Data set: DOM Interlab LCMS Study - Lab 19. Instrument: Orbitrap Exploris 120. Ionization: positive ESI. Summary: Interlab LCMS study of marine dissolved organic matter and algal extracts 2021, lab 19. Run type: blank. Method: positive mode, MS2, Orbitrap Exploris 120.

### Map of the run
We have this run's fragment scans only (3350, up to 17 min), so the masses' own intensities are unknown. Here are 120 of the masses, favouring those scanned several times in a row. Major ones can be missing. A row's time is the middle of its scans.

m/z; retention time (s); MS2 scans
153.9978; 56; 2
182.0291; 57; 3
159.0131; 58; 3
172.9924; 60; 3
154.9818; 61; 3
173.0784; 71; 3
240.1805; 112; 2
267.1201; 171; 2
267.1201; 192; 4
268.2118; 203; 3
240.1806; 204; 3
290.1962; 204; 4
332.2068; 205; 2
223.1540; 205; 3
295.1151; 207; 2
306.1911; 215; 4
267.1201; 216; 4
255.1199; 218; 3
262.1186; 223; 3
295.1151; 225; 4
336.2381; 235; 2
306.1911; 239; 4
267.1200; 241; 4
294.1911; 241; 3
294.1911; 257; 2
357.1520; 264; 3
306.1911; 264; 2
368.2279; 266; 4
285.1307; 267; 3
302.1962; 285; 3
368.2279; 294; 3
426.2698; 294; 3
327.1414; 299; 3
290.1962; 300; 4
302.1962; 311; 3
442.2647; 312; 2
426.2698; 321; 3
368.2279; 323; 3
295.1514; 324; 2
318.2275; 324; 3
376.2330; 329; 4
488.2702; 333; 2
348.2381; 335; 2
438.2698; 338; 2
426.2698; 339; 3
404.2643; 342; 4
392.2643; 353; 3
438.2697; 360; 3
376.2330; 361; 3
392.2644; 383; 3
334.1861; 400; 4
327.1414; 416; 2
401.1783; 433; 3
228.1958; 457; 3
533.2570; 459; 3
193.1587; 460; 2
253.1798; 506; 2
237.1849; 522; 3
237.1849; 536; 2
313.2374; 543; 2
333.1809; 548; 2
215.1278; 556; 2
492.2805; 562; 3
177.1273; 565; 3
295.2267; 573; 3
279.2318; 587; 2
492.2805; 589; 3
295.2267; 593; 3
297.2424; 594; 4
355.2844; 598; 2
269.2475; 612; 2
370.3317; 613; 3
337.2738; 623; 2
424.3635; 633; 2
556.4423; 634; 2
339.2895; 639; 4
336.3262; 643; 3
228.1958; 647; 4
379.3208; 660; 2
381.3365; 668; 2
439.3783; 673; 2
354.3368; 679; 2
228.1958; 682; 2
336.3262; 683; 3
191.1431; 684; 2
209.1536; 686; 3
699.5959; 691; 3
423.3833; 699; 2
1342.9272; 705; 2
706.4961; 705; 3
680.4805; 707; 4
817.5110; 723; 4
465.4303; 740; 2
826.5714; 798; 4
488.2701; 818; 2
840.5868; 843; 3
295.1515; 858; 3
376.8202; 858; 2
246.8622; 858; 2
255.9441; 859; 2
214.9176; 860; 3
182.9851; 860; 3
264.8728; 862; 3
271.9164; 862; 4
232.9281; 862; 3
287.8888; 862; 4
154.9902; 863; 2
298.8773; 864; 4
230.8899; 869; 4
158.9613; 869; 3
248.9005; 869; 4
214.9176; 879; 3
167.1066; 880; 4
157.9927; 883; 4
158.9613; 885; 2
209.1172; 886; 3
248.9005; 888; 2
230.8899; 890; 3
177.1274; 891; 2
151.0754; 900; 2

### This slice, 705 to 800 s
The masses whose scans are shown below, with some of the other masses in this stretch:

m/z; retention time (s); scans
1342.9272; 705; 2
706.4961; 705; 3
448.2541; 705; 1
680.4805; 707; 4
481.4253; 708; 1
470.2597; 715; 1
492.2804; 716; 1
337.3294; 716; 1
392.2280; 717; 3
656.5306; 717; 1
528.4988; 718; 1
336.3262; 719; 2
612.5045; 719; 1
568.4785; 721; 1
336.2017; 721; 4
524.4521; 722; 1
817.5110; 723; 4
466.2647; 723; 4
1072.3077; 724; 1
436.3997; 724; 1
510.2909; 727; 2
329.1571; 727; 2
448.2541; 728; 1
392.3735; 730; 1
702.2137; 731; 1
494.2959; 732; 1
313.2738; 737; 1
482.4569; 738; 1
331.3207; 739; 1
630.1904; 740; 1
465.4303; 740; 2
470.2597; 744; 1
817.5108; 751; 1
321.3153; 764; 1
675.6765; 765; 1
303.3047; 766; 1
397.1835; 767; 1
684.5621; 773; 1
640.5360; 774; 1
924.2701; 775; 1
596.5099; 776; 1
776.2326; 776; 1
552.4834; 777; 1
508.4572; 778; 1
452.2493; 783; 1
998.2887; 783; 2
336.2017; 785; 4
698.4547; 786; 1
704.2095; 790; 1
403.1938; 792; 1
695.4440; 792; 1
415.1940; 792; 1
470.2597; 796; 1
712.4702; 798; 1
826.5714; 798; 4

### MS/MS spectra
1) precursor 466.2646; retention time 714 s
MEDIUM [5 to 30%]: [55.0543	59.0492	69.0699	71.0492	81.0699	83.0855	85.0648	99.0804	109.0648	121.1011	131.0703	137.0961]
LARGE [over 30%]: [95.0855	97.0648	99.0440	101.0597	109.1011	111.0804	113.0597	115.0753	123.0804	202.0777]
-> Ion C21H40NO10+, likely [M+NH4]+ of C21H36O10; structure open.
Assigned peaks:
- 131.0703: C6H11O3+
- 115.0753: C6H11O2+
- 113.0597: C6H9O2+
- 111.0804: C7H11O+
- 109.1011: C8H13+
- 109.0648: C7H9O+
- 101.0597: C5H9O2+
- 99.0804: C6H11O+
- 99.0440: C5H7O2+
- 97.0648: C6H9O+
- 95.0855: C7H11+
- 85.0648: C5H9O+
- 83.0855: C6H11+
- 81.0699: C6H9+
- 71.0492: C4H7O+
- 69.0699: C5H9+
- 59.0492: C3H7O+
- 55.0543: C4H7+

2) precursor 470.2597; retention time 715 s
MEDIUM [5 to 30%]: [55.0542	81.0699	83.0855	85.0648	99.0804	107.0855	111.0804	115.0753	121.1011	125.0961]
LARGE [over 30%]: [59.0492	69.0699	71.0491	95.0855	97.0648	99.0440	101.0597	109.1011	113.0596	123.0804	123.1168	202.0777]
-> Ion C20H40NO11+, likely [M+NH4]+ of C20H36O11; structure open.
Assigned peaks:
- 115.0753: C6H11O2+
- 113.0596: C6H9O2+
- 111.0804: C7H11O+
- 109.1011: C8H13+
- 107.0855: C8H11+
- 101.0597: C5H9O2+
- 99.0804: C6H11O+
- 99.0440: C5H7O2+
- 97.0648: C6H9O+
- 95.0855: C7H11+
- 85.0648: C5H9O+
- 83.0855: C6H11+
- 81.0699: C6H9+
- 71.0491: C4H7O+
- 69.0699: C5H9+
- 59.0492: C3H7O+
- 55.0542: C4H7+

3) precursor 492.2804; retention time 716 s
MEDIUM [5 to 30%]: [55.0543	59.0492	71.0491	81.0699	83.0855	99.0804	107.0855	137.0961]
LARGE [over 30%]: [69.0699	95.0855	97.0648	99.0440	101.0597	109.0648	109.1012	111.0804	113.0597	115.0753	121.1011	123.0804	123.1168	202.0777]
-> Fragments with one fitting formula: 115.0753 C6H11O2+, 113.0597 C6H9O2+, 111.0804 C7H11O+, 109.1012 C8H13+, 109.0648 C7H9O+, 107.0855 C8H11+, 101.0597 C5H9O2+, 99.0804 C6H11O+, 99.0440 C5H7O2+, 97.0648 C6H9O+, 95.0855 C7H11+, 83.0855 C6H11+, 81.0699 C6H9+, 71.0491 C4H7O+, 69.0699 C5H9+, 59.0492 C3H7O+, 55.0543 C4H7+. Formula: undetermined. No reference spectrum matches.

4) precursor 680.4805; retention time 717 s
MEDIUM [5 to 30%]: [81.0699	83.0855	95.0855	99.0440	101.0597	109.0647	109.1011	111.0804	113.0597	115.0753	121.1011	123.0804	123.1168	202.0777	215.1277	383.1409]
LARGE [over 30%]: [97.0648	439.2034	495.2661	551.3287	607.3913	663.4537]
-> Tentative composition C42H67NO4P+.
Assigned peaks:
- 663.4537: C42H64O4P+ (NH3 lost)
- 607.3913: C38H56O4P+ (C4H11N lost)
- 551.3287: C34H48O4P+
- 495.2661: C30H40O4P+
- 439.2034: C26H32O4P+
- 383.1409: C22H24O4P+
- 111.0804: C7H11O+
- 109.1011: C8H13+
- 109.0647: C7H9O+
- 97.0648: C6H9O+
- 95.0855: C7H11+
- 83.0855: C6H11+
- 81.0699: C6H9+

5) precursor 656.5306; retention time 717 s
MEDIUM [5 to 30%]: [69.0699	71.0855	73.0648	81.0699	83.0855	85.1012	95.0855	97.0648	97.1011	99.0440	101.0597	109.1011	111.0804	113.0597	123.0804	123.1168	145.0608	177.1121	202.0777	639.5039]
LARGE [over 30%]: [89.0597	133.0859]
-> Ion C34H74NO10+, likely [M+NH4]+ of C34H70O10; structure open.
Assigned peaks:
- 639.5039: C34H71O10+ (NH3 lost)
- 113.0597: C6H9O2+
- 111.0804: C7H11O+
- 109.1011: C8H13+
- 101.0597: C5H9O2+
- 99.0440: C5H7O2+
- 97.1011: C7H13+
- 97.0648: C6H9O+
- 95.0855: C7H11+
- 85.1012: C6H13+
- 83.0855: C6H11+
- 81.0699: C6H9+
- 73.0648: C4H9O+
- 71.0855: C5H11+
- 69.0699: C5H9+
Candidates for C34H70O10 [M+NH4]+, with the chance of each:
- CCCCCCCCCCCCCCCCOCCOCCOCCOCCOCCOCCOCCOCCOCCO, p=0.38
- CCCCCCCCCCCCCCCCC(O)COCCOCCOCCOCCOCCOCCOCCOCCO, p=0.03
- not listed, p=0.59

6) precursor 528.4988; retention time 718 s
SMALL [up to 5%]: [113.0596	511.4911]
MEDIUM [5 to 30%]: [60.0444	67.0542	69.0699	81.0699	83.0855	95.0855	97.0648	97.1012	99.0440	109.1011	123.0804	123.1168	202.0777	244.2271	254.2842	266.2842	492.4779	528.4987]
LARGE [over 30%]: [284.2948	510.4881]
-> Ion C32H66NO4+, likely [M+H]+ of C32H65NO4; structure open.
Assigned peaks:
- 528.4987: C32H66NO4+ precursor
- 510.4881: C32H64NO3+ (H2O lost)
- 492.4779: C32H62NO2+ (2 H2O lost)
- 284.2948: C18H38NO+
- 266.2842: C18H36N+
- 254.2842: C17H36N+
- 244.2271: C14H30NO2+
- 113.0596: C6H9O2+
- 109.1011: C8H13+
- 99.0440: C5H7O2+
- 97.1012: C7H13+
- 97.0648: C6H9O+
- 95.0855: C7H11+
- 83.0855: C6H11+
- 81.0699: C6H9+
- 69.0699: C5H9+
- 67.0542: C5H7+
- 60.0444: C2H6NO+

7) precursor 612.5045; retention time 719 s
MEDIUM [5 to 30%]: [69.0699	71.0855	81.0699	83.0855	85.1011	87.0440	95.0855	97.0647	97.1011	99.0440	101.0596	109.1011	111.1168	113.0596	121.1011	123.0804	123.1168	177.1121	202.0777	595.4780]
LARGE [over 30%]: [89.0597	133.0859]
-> Tentatively CCCCCCCCCCCCCCCCOCCOCCOCCOCCOCCOCCOCCOCCO or a related isomer (C32H66O9, [M+NH4]+).
Assigned peaks:
- 595.4780: C32H67O9+ (NH3 lost)
- 113.0596: C6H9O2+
- 111.1168: C8H15+
- 109.1011: C8H13+
- 101.0596: C5H9O2+
- 99.0440: C5H7O2+
- 97.1011: C7H13+
- 97.0647: C6H9O+
- 95.0855: C7H11+
- 87.0440: C4H7O2+
- 85.1011: C6H13+
- 83.0855: C6H11+
- 81.0699: C6H9+
- 71.0855: C5H11+
- 69.0699: C5H9+
Candidates for C32H66O9 [M+NH4]+, with the chance of each:
- CCCCCCCCCCCCCCCCOCCOCCOCCOCCOCCOCCOCCOCCO, p=0.29
- not listed, p=0.71

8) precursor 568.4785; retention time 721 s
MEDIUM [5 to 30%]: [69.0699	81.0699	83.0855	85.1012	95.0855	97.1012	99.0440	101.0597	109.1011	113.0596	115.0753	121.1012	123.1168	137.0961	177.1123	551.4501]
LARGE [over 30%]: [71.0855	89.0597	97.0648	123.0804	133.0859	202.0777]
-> Tentatively CCCCCCCCCCCCCCCCOCCOCCOCCOCCOCCOCCOCCO or a related isomer (C30H62O8, [M+NH4]+).
Assigned peaks:
- 551.4501: C30H63O8+ (NH3 lost)
- 115.0753: C6H11O2+
- 113.0596: C6H9O2+
- 109.1011: C8H13+
- 101.0597: C5H9O2+
- 99.0440: C5H7O2+
- 97.1012: C7H13+
- 97.0648: C6H9O+
- 95.0855: C7H11+
- 85.1012: C6H13+
- 83.0855: C6H11+
- 81.0699: C6H9+
- 71.0855: C5H11+
- 69.0699: C5H9+
Candidates for C30H62O8 [M+NH4]+, with the chance of each:
- CCCCCCCCCCCCCCCCOCCOCCOCCOCCOCCOCCOCCO, p=0.31
- not listed, p=0.69

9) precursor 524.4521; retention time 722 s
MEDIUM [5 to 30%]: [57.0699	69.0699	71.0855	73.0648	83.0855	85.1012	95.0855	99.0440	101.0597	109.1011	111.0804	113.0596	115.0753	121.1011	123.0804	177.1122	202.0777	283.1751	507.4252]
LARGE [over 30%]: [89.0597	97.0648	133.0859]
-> Tentatively CCCCCCCCCCCCCCCCOCCOCCOCCOCCOCCOCCO or a related isomer (C28H58O7, [M+NH4]+).
Assigned peaks:
- 507.4252: C28H59O7+ (NH3 lost)
- 283.1751: C12H27O7+
- 115.0753: C6H11O2+
- 113.0596: C6H9O2+
- 111.0804: C7H11O+
- 109.1011: C8H13+
- 101.0597: C5H9O2+
- 99.0440: C5H7O2+
- 97.0648: C6H9O+
- 95.0855: C7H11+
- 85.1012: C6H13+
- 83.0855: C6H11+
- 73.0648: C4H9O+
- 71.0855: C5H11+
- 69.0699: C5H9+
- 57.0699: C4H9+
Candidates for C28H58O7 [M+NH4]+, with the chance of each:
- CCCCCCCCCCCCCCCCOCCOCCOCCOCCOCCOCCO, p=0.30
- not listed, p=0.70

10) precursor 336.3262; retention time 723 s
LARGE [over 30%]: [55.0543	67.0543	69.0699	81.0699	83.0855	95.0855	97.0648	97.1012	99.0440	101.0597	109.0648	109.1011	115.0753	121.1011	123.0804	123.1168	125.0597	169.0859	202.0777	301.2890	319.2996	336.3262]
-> Ion C22H42NO+, likely [M+H]+ of C22H41NO; structure open.
Assigned peaks:
- 336.3262: C22H42NO+ precursor
- 319.2996: C22H39O+ (NH3 lost)
- 301.2890: C22H37+ (H2O + NH3 lost)
- 109.1011: C8H13+
- 109.0648: C7H9O+
- 97.1012: C7H13+
- 97.0648: C6H9O+
- 95.0855: C7H11+
- 83.0855: C6H11+
- 81.0699: C6H9+
- 69.0699: C5H9+
- 67.0543: C5H7+
- 55.0543: C4H7+

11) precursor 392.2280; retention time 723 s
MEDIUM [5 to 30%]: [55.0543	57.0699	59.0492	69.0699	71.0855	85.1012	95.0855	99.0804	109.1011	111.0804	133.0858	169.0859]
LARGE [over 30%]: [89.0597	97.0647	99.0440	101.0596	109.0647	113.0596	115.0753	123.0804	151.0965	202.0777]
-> Tentative composition C18H34NO8+.
Assigned peaks:
- 169.0859: C9H13O3+
- 151.0965: C6H15O4+
- 133.0858: C6H13O3+
- 115.0753: C6H11O2+
- 113.0596: C6H9O2+
- 111.0804: C7H11O+
- 109.1011: C8H13+
- 109.0647: C7H9O+
- 101.0596: C5H9O2+
- 99.0804: C6H11O+
- 99.0440: C5H7O2+
- 97.0647: C6H9O+
- 95.0855: C7H11+
- 89.0597: C4H9O2+
- 85.1012: C6H13+
- 71.0855: C5H11+
- 69.0699: C5H9+
- 59.0492: C3H7O+
- 57.0699: C4H9+
- 55.0543: C4H7+

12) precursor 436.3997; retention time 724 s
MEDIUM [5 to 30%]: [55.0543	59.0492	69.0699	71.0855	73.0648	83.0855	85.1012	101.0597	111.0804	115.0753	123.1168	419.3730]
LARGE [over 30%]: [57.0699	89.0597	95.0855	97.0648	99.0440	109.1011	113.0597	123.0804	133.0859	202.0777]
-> Tentatively 2-[2-[2-(2-hexadecoxyethoxy)ethoxy]ethoxy]ethanol, CCCCCCCCCCCCCCCCOCCOCCOCCOCCO or a related isomer (C24H50O5, [M+NH4]+). This scan alone may not settle the call.
Assigned peaks:
- 419.3730: C24H51O5+ (NH3 lost)
- 115.0753: C6H11O2+
- 113.0597: C6H9O2+
- 111.0804: C7H11O+
- 109.1011: C8H13+
- 101.0597: C5H9O2+
- 99.0440: C5H7O2+
- 97.0648: C6H9O+
- 95.0855: C7H11+
- 85.1012: C6H13+
- 83.0855: C6H11+
- 73.0648: C4H9O+
- 71.0855: C5H11+
- 69.0699: C5H9+
- 59.0492: C3H7O+
- 57.0699: C4H9+
- 55.0543: C4H7+
Candidates for C24H50O5 [M+NH4]+, with the chance of each:
- 2-[2-[2-(2-hexadecoxyethoxy)ethoxy]ethoxy]ethanol, CCCCCCCCCCCCCCCCOCCOCCOCCOCCO, p=0.38
- not listed, p=0.62

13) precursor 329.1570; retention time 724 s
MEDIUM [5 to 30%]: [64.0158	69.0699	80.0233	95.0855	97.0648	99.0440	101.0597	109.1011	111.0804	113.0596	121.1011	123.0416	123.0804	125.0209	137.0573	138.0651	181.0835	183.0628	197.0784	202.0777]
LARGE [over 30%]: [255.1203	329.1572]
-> Ion C14H26NaO7+, likely [M+Na]+ of C14H26O7; structure open.
Assigned peaks:
- 329.1572: C14H26NaO7+ precursor
- 255.1203: C11H20NaO5+ (C3H6O2 lost)
- 197.0784: C8H14NaO4+
- 183.0628: C7H12NaO4+
- 181.0835: C8H14NaO3+
- 137.0573: C6H10NaO2+
- 125.0209: C4H6NaO3+
- 123.0416: C5H8NaO2+
- 113.0596: C6H9O2+
- 111.0804: C7H11O+
- 109.1011: C8H13+
- 101.0597: C5H9O2+
- 99.0440: C5H7O2+
- 97.0648: C6H9O+
- 95.0855: C7H11+
- 69.0699: C5H9+

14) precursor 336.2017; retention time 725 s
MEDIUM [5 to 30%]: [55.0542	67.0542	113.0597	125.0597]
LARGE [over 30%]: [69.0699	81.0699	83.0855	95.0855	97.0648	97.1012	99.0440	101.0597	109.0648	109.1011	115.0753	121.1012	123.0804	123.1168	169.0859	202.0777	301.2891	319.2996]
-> Ion C15H30NO7+, likely [M+NH4]+ of C15H26O7; structure open.
Assigned peaks:
- 169.0859: C9H13O3+
- 125.0597: C7H9O2+
- 115.0753: C6H11O2+
- 113.0597: C6H9O2+
- 109.1011: C8H13+
- 109.0648: C7H9O+
- 101.0597: C5H9O2+
- 99.0440: C5H7O2+
- 97.1012: C7H13+
- 97.0648: C6H9O+
- 95.0855: C7H11+
- 83.0855: C6H11+
- 81.0699: C6H9+
- 69.0699: C5H9+
- 67.0542: C5H7+
- 55.0542: C4H7+

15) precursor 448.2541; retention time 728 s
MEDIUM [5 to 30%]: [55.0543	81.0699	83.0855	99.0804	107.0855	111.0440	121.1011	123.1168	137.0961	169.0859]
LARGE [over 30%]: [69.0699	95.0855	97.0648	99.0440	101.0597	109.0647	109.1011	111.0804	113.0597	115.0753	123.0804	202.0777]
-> Tentative composition C21H38NO9+. Another ion of the same compound would help confirm this.
Assigned peaks:
- 169.0859: C9H13O3+
- 115.0753: C6H11O2+
- 113.0597: C6H9O2+
- 111.0804: C7H11O+
- 111.0440: C6H7O2+
- 109.1011: C8H13+
- 109.0647: C7H9O+
- 107.0855: C8H11+
- 101.0597: C5H9O2+
- 99.0804: C6H11O+
- 99.0440: C5H7O2+
- 97.0648: C6H9O+
- 95.0855: C7H11+
- 83.0855: C6H11+
- 81.0699: C6H9+
- 69.0699: C5H9+
- 55.0543: C4H7+

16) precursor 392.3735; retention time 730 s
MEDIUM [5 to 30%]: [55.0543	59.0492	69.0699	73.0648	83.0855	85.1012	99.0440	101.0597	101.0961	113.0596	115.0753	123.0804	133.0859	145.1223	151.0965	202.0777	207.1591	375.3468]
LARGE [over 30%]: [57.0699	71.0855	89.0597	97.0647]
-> Tentatively 1-[2-[2-(2-butoxyethoxy)ethoxy]ethoxy]dodecane, CCCCCCCCCCCCOCCOCCOCCOCCCC or a related isomer (C22H46O4, [M+NH4]+). Class: Organooxygen compounds.
Assigned peaks:
- 375.3468: C22H47O4+ (NH3 lost)
- 207.1591: C10H23O4+
- 151.0965: C6H15O4+
- 145.1223: C8H17O2+
- 115.0753: C6H11O2+
- 113.0596: C6H9O2+
- 101.0961: C6H13O+
- 101.0597: C5H9O2+
- 99.0440: C5H7O2+
- 97.0647: C6H9O+
- 85.1012: C6H13+
- 83.0855: C6H11+
- 73.0648: C4H9O+
- 71.0855: C5H11+
- 69.0699: C5H9+
- 59.0492: C3H7O+
- 57.0699: C4H9+
- 55.0543: C4H7+

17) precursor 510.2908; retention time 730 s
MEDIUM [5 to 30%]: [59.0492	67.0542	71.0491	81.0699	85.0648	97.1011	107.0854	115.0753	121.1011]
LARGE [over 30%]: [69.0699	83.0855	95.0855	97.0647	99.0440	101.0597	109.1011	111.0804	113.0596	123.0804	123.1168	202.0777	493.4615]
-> Fragments with one fitting formula: 115.0753 C6H11O2+, 113.0596 C6H9O2+, 111.0804 C7H11O+, 109.1011 C8H13+, 107.0854 C8H11+, 101.0597 C5H9O2+, 99.0440 C5H7O2+, 97.1011 C7H13+, 97.0647 C6H9O+, 95.0855 C7H11+, 85.0648 C5H9O+, 83.0855 C6H11+, 81.0699 C6H9+, 71.0491 C4H7O+, 69.0699 C5H9+, 67.0542 C5H7+, 59.0492 C3H7O+. Formula: undetermined. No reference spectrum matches.

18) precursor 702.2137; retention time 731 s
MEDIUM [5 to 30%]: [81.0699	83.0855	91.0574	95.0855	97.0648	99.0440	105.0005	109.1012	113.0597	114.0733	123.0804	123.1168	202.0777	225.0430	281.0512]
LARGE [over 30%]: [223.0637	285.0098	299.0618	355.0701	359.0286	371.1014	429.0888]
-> Fragments with one fitting formula: 113.0597 C6H9O2+, 109.1012 C8H13+, 99.0440 C5H7O2+, 97.0648 C6H9O+, 95.0855 C7H11+, 83.0855 C6H11+, 81.0699 C6H9+. Formula: undetermined. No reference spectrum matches.

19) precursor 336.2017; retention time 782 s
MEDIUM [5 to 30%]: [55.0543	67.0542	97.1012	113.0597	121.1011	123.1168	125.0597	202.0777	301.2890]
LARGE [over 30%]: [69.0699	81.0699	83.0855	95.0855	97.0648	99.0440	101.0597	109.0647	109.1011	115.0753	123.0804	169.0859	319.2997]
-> Ion C15H30NO7+, likely [M+NH4]+ of C15H26O7; structure open.
Assigned peaks:
- 169.0859: C9H13O3+
- 125.0597: C7H9O2+
- 115.0753: C6H11O2+
- 113.0597: C6H9O2+
- 109.1011: C8H13+
- 109.0647: C7H9O+
- 101.0597: C5H9O2+
- 99.0440: C5H7O2+
- 97.1012: C7H13+
- 97.0648: C6H9O+
- 95.0855: C7H11+
- 83.0855: C6H11+
- 81.0699: C6H9+
- 69.0699: C5H9+
- 67.0542: C5H7+
- 55.0543: C4H7+

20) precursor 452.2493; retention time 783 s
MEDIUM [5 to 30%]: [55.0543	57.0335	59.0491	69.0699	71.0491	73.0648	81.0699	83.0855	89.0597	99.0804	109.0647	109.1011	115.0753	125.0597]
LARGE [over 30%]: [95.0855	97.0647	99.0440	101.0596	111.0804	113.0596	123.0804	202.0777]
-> Tentative composition C20H38NO10+. Another ion of the same compound would help confirm this.
Assigned peaks:
- 125.0597: C7H9O2+
- 115.0753: C6H11O2+
- 113.0596: C6H9O2+
- 111.0804: C7H11O+
- 109.1011: C8H13+
- 109.0647: C7H9O+
- 101.0596: C5H9O2+
- 99.0804: C6H11O+
- 99.0440: C5H7O2+
- 97.0647: C6H9O+
- 95.0855: C7H11+
- 89.0597: C4H9O2+
- 83.0855: C6H11+
- 81.0699: C6H9+
- 73.0648: C4H9O+
- 71.0491: C4H7O+
- 69.0699: C5H9+
- 59.0491: C3H7O+
- 57.0335: C3H5O+
- 55.0543: C4H7+

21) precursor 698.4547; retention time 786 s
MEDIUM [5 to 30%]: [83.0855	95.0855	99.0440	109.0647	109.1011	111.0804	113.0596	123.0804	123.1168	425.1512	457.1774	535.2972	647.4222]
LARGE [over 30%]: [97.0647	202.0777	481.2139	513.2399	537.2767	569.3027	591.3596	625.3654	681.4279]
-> Losses from the precursor: NH3 to 681.4279. Fragments with one fitting formula: 113.0596 C6H9O2+, 111.0804 C7H11O+, 109.1011 C8H13+, 109.0647 C7H9O+, 99.0440 C5H7O2+, 97.0647 C6H9O+, 95.0855 C7H11+, 83.0855 C6H11+. Formula: undetermined. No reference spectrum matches.

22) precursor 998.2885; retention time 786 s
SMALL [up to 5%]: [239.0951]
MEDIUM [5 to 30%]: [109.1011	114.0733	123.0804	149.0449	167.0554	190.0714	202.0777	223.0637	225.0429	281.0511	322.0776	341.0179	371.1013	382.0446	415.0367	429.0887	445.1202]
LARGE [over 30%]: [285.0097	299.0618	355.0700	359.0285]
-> Fragments with one fitting formula: 109.1011 C8H13+. Formula: undetermined. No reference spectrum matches.

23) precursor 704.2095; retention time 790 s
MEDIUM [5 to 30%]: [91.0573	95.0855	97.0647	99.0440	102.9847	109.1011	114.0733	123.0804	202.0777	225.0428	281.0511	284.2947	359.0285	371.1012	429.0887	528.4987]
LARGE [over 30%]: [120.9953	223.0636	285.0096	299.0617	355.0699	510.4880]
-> Fragments with one fitting formula: 109.1011 C8H13+, 99.0440 C5H7O2+, 97.0647 C6H9O+, 95.0855 C7H11+. Formula: undetermined. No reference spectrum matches.

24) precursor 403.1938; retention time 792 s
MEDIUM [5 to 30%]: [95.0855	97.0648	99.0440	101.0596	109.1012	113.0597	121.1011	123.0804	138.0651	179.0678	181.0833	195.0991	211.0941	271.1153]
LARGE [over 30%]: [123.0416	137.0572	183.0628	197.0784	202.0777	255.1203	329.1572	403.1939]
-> Tentative composition C17H32NaO9+.
Assigned peaks:
- 403.1939: C17H32NaO9+ precursor
- 329.1572: C14H26NaO7+ (C3H6O2 lost)
- 271.1153: C11H20NaO6+
- 255.1203: C11H20NaO5+
- 211.0941: C9H16NaO4+
- 197.0784: C8H14NaO4+
- 195.0991: C9H16NaO3+
- 183.0628: C7H12NaO4+
- 181.0833: C8H14NaO3+
- 179.0678: C8H12NaO3+
- 137.0572: C6H10NaO2+
- 123.0416: C5H8NaO2+
- 113.0597: C6H9O2+
- 109.1012: C8H13+
- 101.0596: C5H9O2+
- 99.0440: C5H7O2+
- 97.0648: C6H9O+
- 95.0855: C7H11+

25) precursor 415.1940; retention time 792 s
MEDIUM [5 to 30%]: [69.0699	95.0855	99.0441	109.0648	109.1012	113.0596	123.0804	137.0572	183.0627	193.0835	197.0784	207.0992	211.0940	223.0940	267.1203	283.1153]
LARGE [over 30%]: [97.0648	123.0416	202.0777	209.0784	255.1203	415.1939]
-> Ion C18H32NaO9+, likely [M+Na]+ of C18H32O9; structure open.
Assigned peaks:
- 415.1939: C18H32NaO9+ precursor
- 283.1153: C12H20NaO6+
- 267.1203: C12H20NaO5+
- 255.1203: C11H20NaO5+
- 223.0940: C10H16NaO4+
- 211.0940: C9H16NaO4+
- 209.0784: C9H14NaO4+
- 207.0992: C10H16NaO3+
- 197.0784: C8H14NaO4+
- 193.0835: C9H14NaO3+
- 183.0627: C7H12NaO4+
- 137.0572: C6H10NaO2+
- 123.0416: C5H8NaO2+
- 113.0596: C6H9O2+
- 109.1012: C8H13+
- 109.0648: C7H9O+
- 99.0441: C5H7O2+
- 97.0648: C6H9O+
- 95.0855: C7H11+
- 69.0699: C5H9+

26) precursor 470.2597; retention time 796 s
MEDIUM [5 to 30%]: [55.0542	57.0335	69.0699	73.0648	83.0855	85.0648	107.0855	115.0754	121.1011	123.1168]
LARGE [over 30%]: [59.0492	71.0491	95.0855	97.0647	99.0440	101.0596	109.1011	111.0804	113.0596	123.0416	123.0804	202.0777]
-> Ion C20H40NO11+, likely [M+NH4]+ of C20H36O11; structure open.
Assigned peaks:
- 115.0754: C6H11O2+
- 113.0596: C6H9O2+
- 111.0804: C7H11O+
- 109.1011: C8H13+
- 107.0855: C8H11+
- 101.0596: C5H9O2+
- 99.0440: C5H7O2+
- 97.0647: C6H9O+
- 95.0855: C7H11+
- 85.0648: C5H9O+
- 83.0855: C6H11+
- 73.0648: C4H9O+
- 71.0491: C4H7O+
- 69.0699: C5H9+
- 59.0492: C3H7O+
- 57.0335: C3H5O+
- 55.0542: C4H7+

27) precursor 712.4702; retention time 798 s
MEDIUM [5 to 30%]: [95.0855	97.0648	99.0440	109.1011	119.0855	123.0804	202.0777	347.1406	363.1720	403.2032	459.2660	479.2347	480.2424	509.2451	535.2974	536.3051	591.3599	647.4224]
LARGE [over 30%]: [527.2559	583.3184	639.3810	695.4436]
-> Losses from the precursor: NH3 to 695.4436. Fragments with one fitting formula: 119.0855 C9H11+, 109.1011 C8H13+, 99.0440 C5H7O2+, 97.0648 C6H9O+, 95.0855 C7H11+. Formula: undetermined. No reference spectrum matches.

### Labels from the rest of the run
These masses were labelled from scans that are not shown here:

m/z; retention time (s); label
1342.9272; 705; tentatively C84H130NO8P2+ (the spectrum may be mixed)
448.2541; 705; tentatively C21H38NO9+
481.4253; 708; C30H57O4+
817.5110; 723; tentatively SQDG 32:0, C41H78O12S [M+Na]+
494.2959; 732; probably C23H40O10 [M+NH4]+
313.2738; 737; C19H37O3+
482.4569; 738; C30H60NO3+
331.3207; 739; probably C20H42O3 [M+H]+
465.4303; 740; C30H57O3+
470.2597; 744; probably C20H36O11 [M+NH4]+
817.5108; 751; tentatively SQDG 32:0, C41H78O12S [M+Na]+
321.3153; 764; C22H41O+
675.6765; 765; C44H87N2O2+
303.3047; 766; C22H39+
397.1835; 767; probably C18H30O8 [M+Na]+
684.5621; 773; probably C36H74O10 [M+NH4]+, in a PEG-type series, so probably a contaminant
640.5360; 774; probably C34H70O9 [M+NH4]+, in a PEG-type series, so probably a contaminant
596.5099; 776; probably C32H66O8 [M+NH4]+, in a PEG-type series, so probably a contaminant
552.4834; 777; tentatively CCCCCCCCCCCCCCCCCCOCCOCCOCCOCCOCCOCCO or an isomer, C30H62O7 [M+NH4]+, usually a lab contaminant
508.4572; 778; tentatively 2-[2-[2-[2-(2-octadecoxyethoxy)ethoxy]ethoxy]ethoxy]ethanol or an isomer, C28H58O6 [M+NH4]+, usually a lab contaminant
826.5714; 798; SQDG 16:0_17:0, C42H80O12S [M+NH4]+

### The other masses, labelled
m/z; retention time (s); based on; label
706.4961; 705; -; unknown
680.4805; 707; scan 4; tentatively C42H67NO4P+
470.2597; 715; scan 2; probably C20H36O11 [M+NH4]+
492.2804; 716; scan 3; unknown
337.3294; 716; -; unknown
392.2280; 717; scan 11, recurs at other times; tentatively C18H34NO8+ (perhaps background, or a peak's tail)
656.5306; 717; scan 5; probably C34H70O10 [M+NH4]+
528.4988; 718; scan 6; probably C32H65NO4 [M+H]+
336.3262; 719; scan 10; probably C22H41NO [M+H]+
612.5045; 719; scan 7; tentatively CCCCCCCCCCCCCCCCOCCOCCOCCOCCOCCOCCOCCOCCO or an isomer, C32H66O9 [M+NH4]+, usually a lab contaminant
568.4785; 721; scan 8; tentatively CCCCCCCCCCCCCCCCOCCOCCOCCOCCOCCOCCOCCO or an isomer, C30H62O8 [M+NH4]+, usually a lab contaminant
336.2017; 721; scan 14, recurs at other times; probably C15H26O7 [M+NH4]+ (perhaps background, or a peak's tail)
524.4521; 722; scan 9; tentatively CCCCCCCCCCCCCCCCOCCOCCOCCOCCOCCOCCO or an isomer, C28H58O7 [M+NH4]+, usually a lab contaminant
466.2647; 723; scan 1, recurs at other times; probably C21H36O10 [M+NH4]+ (perhaps background, or a peak's tail)
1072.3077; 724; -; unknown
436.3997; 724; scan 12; tentatively 2-[2-[2-(2-hexadecoxyethoxy)ethoxy]ethoxy]ethanol or an isomer, C24H50O5 [M+NH4]+, usually a lab contaminant
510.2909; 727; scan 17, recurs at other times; unknown (perhaps background, or a peak's tail)
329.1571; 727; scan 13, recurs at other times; probably C14H26O7 [M+Na]+ (perhaps background, or a peak's tail)
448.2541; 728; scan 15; tentatively C21H38NO9+
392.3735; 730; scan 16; tentatively 1-[2-[2-(2-butoxyethoxy)ethoxy]ethoxy]dodecane or an isomer, C22H46O4 [M+NH4]+, usually a lab contaminant
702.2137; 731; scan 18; unknown
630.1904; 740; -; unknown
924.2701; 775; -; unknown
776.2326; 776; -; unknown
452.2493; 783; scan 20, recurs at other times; tentatively C20H38NO10+ (perhaps background, or a peak's tail)
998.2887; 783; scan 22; unknown
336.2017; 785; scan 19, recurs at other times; probably C15H26O7 [M+NH4]+ (perhaps background, or a peak's tail)
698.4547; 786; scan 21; unknown
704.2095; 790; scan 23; unknown
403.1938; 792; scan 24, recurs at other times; tentatively C17H32NaO9+ (perhaps background, or a peak's tail)
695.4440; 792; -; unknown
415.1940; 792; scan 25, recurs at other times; probably C18H32O9 [M+Na]+ (perhaps background, or a peak's tail)
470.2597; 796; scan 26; probably C20H36O11 [M+NH4]+
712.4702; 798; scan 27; unknown